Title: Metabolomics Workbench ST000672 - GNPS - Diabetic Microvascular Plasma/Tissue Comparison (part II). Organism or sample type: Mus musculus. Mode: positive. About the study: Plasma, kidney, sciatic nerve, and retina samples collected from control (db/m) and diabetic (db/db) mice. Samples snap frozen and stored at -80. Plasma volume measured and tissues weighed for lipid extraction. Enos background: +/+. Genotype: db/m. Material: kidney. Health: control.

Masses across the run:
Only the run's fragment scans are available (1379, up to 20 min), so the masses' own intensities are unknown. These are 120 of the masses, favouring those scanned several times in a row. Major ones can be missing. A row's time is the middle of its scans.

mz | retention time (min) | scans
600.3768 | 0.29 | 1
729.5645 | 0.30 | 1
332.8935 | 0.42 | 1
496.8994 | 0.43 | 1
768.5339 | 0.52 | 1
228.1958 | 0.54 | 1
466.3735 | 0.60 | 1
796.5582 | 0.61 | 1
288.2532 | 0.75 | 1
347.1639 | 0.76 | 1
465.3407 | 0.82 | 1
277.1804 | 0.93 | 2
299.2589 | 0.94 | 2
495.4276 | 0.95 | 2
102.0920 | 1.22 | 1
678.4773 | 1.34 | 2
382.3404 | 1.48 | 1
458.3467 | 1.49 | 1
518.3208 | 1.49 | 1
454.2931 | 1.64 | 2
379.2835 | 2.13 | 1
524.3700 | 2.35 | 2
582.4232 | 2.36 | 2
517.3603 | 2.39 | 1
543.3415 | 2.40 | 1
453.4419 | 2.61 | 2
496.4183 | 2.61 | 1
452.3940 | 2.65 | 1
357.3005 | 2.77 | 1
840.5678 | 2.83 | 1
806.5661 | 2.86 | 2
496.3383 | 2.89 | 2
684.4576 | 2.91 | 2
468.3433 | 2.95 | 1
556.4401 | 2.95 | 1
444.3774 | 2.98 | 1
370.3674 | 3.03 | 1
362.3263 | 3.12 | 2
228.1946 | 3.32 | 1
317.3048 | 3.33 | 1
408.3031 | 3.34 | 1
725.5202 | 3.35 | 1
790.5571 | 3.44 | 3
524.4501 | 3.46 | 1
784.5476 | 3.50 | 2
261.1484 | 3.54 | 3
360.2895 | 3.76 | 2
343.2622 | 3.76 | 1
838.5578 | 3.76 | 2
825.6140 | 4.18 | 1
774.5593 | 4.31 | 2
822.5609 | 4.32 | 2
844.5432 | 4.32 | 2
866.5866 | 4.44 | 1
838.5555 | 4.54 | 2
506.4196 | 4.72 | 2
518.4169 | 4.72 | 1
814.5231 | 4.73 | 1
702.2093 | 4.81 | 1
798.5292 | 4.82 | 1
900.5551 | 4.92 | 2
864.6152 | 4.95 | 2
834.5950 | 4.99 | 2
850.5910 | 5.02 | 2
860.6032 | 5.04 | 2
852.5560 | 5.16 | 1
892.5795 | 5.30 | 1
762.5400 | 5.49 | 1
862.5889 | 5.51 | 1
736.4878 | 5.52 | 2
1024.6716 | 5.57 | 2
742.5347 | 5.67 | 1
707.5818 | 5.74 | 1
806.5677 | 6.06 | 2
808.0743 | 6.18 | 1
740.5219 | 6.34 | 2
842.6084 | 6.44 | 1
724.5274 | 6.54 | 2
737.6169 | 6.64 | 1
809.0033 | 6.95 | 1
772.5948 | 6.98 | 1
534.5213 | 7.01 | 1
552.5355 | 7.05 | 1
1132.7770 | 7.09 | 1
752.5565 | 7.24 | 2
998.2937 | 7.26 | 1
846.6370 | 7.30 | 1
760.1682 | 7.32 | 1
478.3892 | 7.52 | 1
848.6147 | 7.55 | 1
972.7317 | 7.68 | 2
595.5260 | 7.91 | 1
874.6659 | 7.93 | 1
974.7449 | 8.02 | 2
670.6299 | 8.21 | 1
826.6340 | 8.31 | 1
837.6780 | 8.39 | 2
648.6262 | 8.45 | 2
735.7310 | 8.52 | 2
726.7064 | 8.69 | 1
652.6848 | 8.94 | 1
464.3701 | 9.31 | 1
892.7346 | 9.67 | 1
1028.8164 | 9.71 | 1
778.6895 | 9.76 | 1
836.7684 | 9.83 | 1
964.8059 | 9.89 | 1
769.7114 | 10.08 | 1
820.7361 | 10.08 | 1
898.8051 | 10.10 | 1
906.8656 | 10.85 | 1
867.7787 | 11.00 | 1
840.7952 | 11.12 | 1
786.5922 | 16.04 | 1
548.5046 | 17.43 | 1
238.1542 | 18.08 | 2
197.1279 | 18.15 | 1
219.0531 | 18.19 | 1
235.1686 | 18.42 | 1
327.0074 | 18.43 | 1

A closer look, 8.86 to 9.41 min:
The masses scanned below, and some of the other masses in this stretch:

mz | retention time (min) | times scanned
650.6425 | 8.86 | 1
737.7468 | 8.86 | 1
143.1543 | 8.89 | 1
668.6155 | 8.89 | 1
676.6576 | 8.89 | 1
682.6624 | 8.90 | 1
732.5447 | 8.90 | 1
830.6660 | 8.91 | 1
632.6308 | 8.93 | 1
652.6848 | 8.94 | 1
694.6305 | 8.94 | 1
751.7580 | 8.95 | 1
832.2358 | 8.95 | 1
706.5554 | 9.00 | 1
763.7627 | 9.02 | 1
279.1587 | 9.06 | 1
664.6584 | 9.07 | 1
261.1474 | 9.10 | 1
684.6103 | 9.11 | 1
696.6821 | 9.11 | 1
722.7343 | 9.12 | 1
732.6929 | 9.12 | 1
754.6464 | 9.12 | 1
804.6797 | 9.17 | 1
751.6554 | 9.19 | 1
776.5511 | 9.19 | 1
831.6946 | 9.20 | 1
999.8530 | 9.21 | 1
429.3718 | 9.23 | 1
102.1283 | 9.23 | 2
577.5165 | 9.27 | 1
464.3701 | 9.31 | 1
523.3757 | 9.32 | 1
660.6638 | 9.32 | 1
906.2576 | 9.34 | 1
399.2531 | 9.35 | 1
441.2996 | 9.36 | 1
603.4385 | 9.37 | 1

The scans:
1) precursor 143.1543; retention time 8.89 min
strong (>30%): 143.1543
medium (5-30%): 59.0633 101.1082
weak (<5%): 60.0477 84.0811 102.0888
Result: C8H19N2+; most likely C8H18N2 as [M+H]+. No structure assigned. Class: Organonitrogen compounds.
Ranked candidates for C8H18N2 [M+H]+:
  0.06 N,N'-di(propan-2-yl)ethene-1,2-diamine, CC(C)NC=CNC(C)C
  0.06 N,N'-di(propan-2-yl)ethanimidamide, CC(=NC(C)C)NC(C)C
  0.88 not listed
Assigned peaks:
  143.1543 precursor
  101.1082 C5H13N2+ loss of C3H6
  84.0811 C5H10N+ loss of C3H9N

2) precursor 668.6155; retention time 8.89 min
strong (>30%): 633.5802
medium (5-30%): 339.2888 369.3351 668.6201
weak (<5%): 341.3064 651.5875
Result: C41H82NO5+; most likely C41H78O5 as [M+NH4]+. No structure assigned. Class: Glycerolipids.
Assigned peaks:
  668.6201 precursor
  633.5802 C41H77O4+ loss of H2O + NH3
  369.3351 C23H45O3+
  339.2888 C21H39O3+

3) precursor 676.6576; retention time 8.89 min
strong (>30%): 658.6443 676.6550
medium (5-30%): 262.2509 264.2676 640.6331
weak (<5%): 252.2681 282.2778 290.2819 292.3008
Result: The ion is C44H86NO3+. This scan alone may not settle the call.

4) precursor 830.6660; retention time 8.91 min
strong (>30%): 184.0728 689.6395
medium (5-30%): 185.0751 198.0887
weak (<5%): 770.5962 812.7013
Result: The ion is C47H93NO8P+. Class: Glycerophospholipids.
Assigned peaks:
  198.0887 C6H17NO4P+

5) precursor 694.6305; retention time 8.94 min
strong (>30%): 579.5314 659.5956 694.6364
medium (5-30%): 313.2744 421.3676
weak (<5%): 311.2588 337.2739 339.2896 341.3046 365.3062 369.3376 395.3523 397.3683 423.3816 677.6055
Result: C43H84NO5+; most likely C43H80O5 as [M+NH4]+. No structure assigned. Class: Glycerolipids.
Assigned peaks:
  694.6364 precursor
  659.5956 C43H79O4+ loss of H2O + NH3
  579.5314 C37H71O4+ loss of C6H13NO
  421.3676 C27H49O3+
  397.3683 C25H49O3+
  369.3376 C23H45O3+
  365.3062 C23H41O3+
  313.2744 C19H37O3+

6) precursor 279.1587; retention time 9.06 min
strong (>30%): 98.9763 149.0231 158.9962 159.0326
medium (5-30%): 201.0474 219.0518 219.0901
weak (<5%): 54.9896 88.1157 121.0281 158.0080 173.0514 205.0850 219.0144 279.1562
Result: Likely calcium adduct ion: CaC10H27N2O4+.

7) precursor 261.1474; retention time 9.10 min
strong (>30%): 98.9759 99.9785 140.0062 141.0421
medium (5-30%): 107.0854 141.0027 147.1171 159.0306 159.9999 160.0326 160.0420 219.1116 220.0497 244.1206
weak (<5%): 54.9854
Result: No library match. Formula: undetermined. Neutral losses: NH3 to 244.1206. Low-mass fragments fit 147.1171 C11H15+, 107.0854 C8H11+.

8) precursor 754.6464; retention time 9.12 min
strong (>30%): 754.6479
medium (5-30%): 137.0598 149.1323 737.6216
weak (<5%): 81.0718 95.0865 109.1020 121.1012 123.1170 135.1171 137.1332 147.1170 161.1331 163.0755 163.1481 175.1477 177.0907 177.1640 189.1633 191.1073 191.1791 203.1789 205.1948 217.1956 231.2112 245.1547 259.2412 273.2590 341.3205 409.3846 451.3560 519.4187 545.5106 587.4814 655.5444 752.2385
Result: C52H84NO2+; most likely C52H80O2 as [M+NH4]+. No structure assigned. Class: Prenol lipids.
Ranked candidates for C52H80O2 [M+NH4]+:
  0.29 2-methoxy-6-(all-trans-nonaprenyl)phenol, COc1cccc(CC=C(C)CCC=C(C)CCC=C(C)CCC=C(C)CCC=C(C)CCC=C(C)CCC=C(C)CCC=C(C)CCC=C(C)C)c1O
  0.15 2-methyl-6-all-trans-nonaprenyl-1,4-benzoquinone, CC(C)=CCCC(C)=CCCC(C)=CCCC(C)=CCCC(C)=CCCC(C)=CCCC(C)=CCCC(C)=CCCC(C)=CCc1cc(O)cc(C)c1O
  0.56 not listed
Assigned peaks:
  754.6479 precursor
  737.6216 C52H81O2+ loss of NH3
  655.5444 C46H71O2+ loss of C6H13N
  587.4814 C41H63O2+ loss of C11H21N
  545.5106 C40H65+
  519.4187 C36H55O2+
  451.3560 C31H47O2+
  409.3846 C30H49+
  341.3205 C25H41+
  273.2590 C20H33+
  259.2412 C19H31+
  245.1547 C16H21O2+
  231.2112 C17H27+
  217.1956 C16H25+
  205.1948 C15H25+
  203.1789 C15H23+
  191.1791 C14H23+
  191.1073 C12H15O2+
  189.1633 C14H21+
  177.1640 C13H21+
  177.0907 C11H13O2+
  175.1477 C13H19+
  163.1481 C12H19+
  163.0755 C10H11O2+
  161.1331 C12H17+
  149.1323 C11H17+
  147.1170 C11H15+
  137.1332 C10H17+
  137.0598 C8H9O2+
  135.1171 C10H15+
  123.1170 C9H15+
  121.1012 C9H13+
  109.1020 C8H13+
  95.0865 C7H11+

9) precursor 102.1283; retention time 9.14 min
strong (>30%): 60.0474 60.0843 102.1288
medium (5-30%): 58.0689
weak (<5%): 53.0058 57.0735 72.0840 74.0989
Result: Tentative composition C6H16N+.

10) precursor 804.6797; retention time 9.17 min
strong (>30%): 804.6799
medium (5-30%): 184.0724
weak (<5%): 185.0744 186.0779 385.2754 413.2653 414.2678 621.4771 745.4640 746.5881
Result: ether phosphatidylcholine; PC O-38:0; C46H94NO7P; [M+H]+. Only the total of carbons and double bonds is known.
Assigned peaks:
  804.6799 precursor
  413.2653 C19H42O7P+

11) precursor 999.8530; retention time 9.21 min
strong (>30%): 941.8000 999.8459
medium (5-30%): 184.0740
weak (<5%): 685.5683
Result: Tentative composition C58H115N2O10+.
Assigned peaks:
  999.8459 precursor
  941.8000 C56H109O10+ loss of C2H6N2
  685.5683 C39H77N2O7+

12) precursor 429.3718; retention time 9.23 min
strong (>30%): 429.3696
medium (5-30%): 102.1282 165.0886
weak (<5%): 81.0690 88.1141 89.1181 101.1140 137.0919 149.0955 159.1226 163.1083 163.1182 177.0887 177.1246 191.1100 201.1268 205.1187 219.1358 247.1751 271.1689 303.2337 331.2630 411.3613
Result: The ion is C29H49O2+.

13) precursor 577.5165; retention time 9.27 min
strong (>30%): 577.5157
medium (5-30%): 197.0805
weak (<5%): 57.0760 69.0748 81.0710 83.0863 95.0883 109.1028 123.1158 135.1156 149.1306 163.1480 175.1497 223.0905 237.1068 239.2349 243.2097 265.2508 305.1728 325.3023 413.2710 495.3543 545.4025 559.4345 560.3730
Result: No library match. Candidate ion formulas, none certain: C37H69O4+ 0.51. If C37H69O4+: fragment formulas: 265.2508 C18H33O+, 243.2097 C18H27+, 197.0805 C10H13O4+, 175.1497 C13H19+, 163.1480 C12H19+, 123.1158 C9H15+, 83.0863 C6H11+, 81.0710 C6H9+.

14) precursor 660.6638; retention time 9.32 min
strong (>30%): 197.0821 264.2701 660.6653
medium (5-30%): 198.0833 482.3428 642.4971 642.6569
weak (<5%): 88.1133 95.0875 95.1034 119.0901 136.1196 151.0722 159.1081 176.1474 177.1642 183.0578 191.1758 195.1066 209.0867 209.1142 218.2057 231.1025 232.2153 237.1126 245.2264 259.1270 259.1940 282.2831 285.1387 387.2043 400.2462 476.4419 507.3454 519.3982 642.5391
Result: The ion is C44H86NO2+.

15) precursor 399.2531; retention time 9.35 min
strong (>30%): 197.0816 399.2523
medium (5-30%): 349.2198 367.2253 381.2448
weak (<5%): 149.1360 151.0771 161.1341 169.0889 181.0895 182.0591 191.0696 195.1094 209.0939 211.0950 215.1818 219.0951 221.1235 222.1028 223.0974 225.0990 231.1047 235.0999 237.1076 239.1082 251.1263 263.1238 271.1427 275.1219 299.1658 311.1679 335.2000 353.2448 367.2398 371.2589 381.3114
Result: The ion is C25H35O4+. This scan alone may not settle the call.
Assigned peaks:
  399.2523 precursor
  381.2448 C25H33O3+ loss of H2O
  371.2589 C24H35O3+ loss of CO
  367.2253 C24H31O3+ loss of CH4O
  335.2000 C23H27O2+
  299.1658 C19H23O3+ loss of C6H12O
  251.1263 C14H19O4+ loss of C11H16
  239.1082 C16H15O2+ loss of C9H20O2
  223.0974 C12H15O4+ loss of C13H20
  197.0816 C10H13O4+
  191.0696 C11H11O3+

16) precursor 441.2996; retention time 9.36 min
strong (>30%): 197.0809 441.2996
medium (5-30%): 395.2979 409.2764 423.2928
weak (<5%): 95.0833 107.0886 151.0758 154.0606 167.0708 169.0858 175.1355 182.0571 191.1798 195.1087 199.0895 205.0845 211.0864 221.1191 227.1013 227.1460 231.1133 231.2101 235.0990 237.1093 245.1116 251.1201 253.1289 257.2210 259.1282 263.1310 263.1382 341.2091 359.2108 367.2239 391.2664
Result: Tentative composition C28H41O4+.
Ranked candidates for C28H40O4 [M+H]+:
  0.29 CCCCCC=CCC=CCC=CCC=CCCCC1=C(C)C(=O)C(OC)=C(OC)C1=O
  0.71 not listed
Assigned peaks:
  441.2996 precursor
  423.2928 C28H39O3+ loss of H2O
  409.2764 C27H37O3+ loss of CH4O
  395.2979 C27H39O2+ loss of CH2O2
  391.2664 C27H35O2+
  341.2091 C22H29O3+ loss of C6H12O
  231.2101 C17H27+
  221.1191 C13H17O3+
  197.0809 C10H13O4+
  191.1798 C14H23+
  169.0858 C9H13O3+
  167.0708 C9H11O3+
  151.0758 C9H11O2+

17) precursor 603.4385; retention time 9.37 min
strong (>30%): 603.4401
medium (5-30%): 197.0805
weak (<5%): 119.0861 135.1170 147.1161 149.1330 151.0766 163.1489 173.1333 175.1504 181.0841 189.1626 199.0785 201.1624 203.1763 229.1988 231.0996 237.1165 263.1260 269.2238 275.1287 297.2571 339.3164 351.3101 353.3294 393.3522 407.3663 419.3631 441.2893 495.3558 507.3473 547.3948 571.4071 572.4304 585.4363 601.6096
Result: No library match. Formula: undetermined. Low-mass fragments fit 163.1489 C12H19+, 149.1330 C11H17+.

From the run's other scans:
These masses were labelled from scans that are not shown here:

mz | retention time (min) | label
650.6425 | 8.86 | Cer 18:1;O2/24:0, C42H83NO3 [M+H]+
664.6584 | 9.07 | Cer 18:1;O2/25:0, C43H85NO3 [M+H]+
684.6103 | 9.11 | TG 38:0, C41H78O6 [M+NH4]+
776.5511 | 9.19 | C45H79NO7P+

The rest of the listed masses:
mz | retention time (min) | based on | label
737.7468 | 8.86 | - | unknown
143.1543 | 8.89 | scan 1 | probably C8H18N2 [M+H]+
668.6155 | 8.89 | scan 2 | probably C41H78O5 [M+NH4]+
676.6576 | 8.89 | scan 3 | probably C44H86NO3+
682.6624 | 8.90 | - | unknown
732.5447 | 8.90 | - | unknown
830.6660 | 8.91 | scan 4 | C47H93NO8P+
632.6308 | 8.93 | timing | probably [M+H-H2O]+ of the molecule that gives 650.6425 (Cer 18:1;O2/24:0)
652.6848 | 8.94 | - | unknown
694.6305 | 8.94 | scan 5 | probably C43H80O5 [M+NH4]+
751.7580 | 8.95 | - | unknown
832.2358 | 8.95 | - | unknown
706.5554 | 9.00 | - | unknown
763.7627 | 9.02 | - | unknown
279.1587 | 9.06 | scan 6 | probably a calcium adduct ion
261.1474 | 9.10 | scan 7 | unknown
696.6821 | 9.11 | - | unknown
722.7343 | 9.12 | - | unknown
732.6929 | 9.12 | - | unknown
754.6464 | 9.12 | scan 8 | probably C52H80O2 [M+NH4]+
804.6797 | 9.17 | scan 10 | PC O-38:0, C46H94NO7P [M+H]+
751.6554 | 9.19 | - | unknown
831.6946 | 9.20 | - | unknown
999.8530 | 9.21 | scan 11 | tentatively C58H115N2O10+
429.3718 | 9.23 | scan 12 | probably C29H49O2+
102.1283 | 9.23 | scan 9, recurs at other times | tentatively C6H16N+ (perhaps background, or a peak's tail)
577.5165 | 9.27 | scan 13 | unknown
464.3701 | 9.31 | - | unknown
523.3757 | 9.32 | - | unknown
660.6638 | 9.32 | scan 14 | probably C44H86NO2+
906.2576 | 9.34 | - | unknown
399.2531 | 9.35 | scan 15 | probably C25H35O4+
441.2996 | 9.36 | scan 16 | tentatively C28H41O4+
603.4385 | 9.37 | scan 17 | unknown

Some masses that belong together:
- At 8.86 min, 2 masses probably come from one molecule, Cer 18:1;O2/24:0 (C42H83NO3): 650.6425 [M+H]+ and 632.6308 [M+H-H2O]+.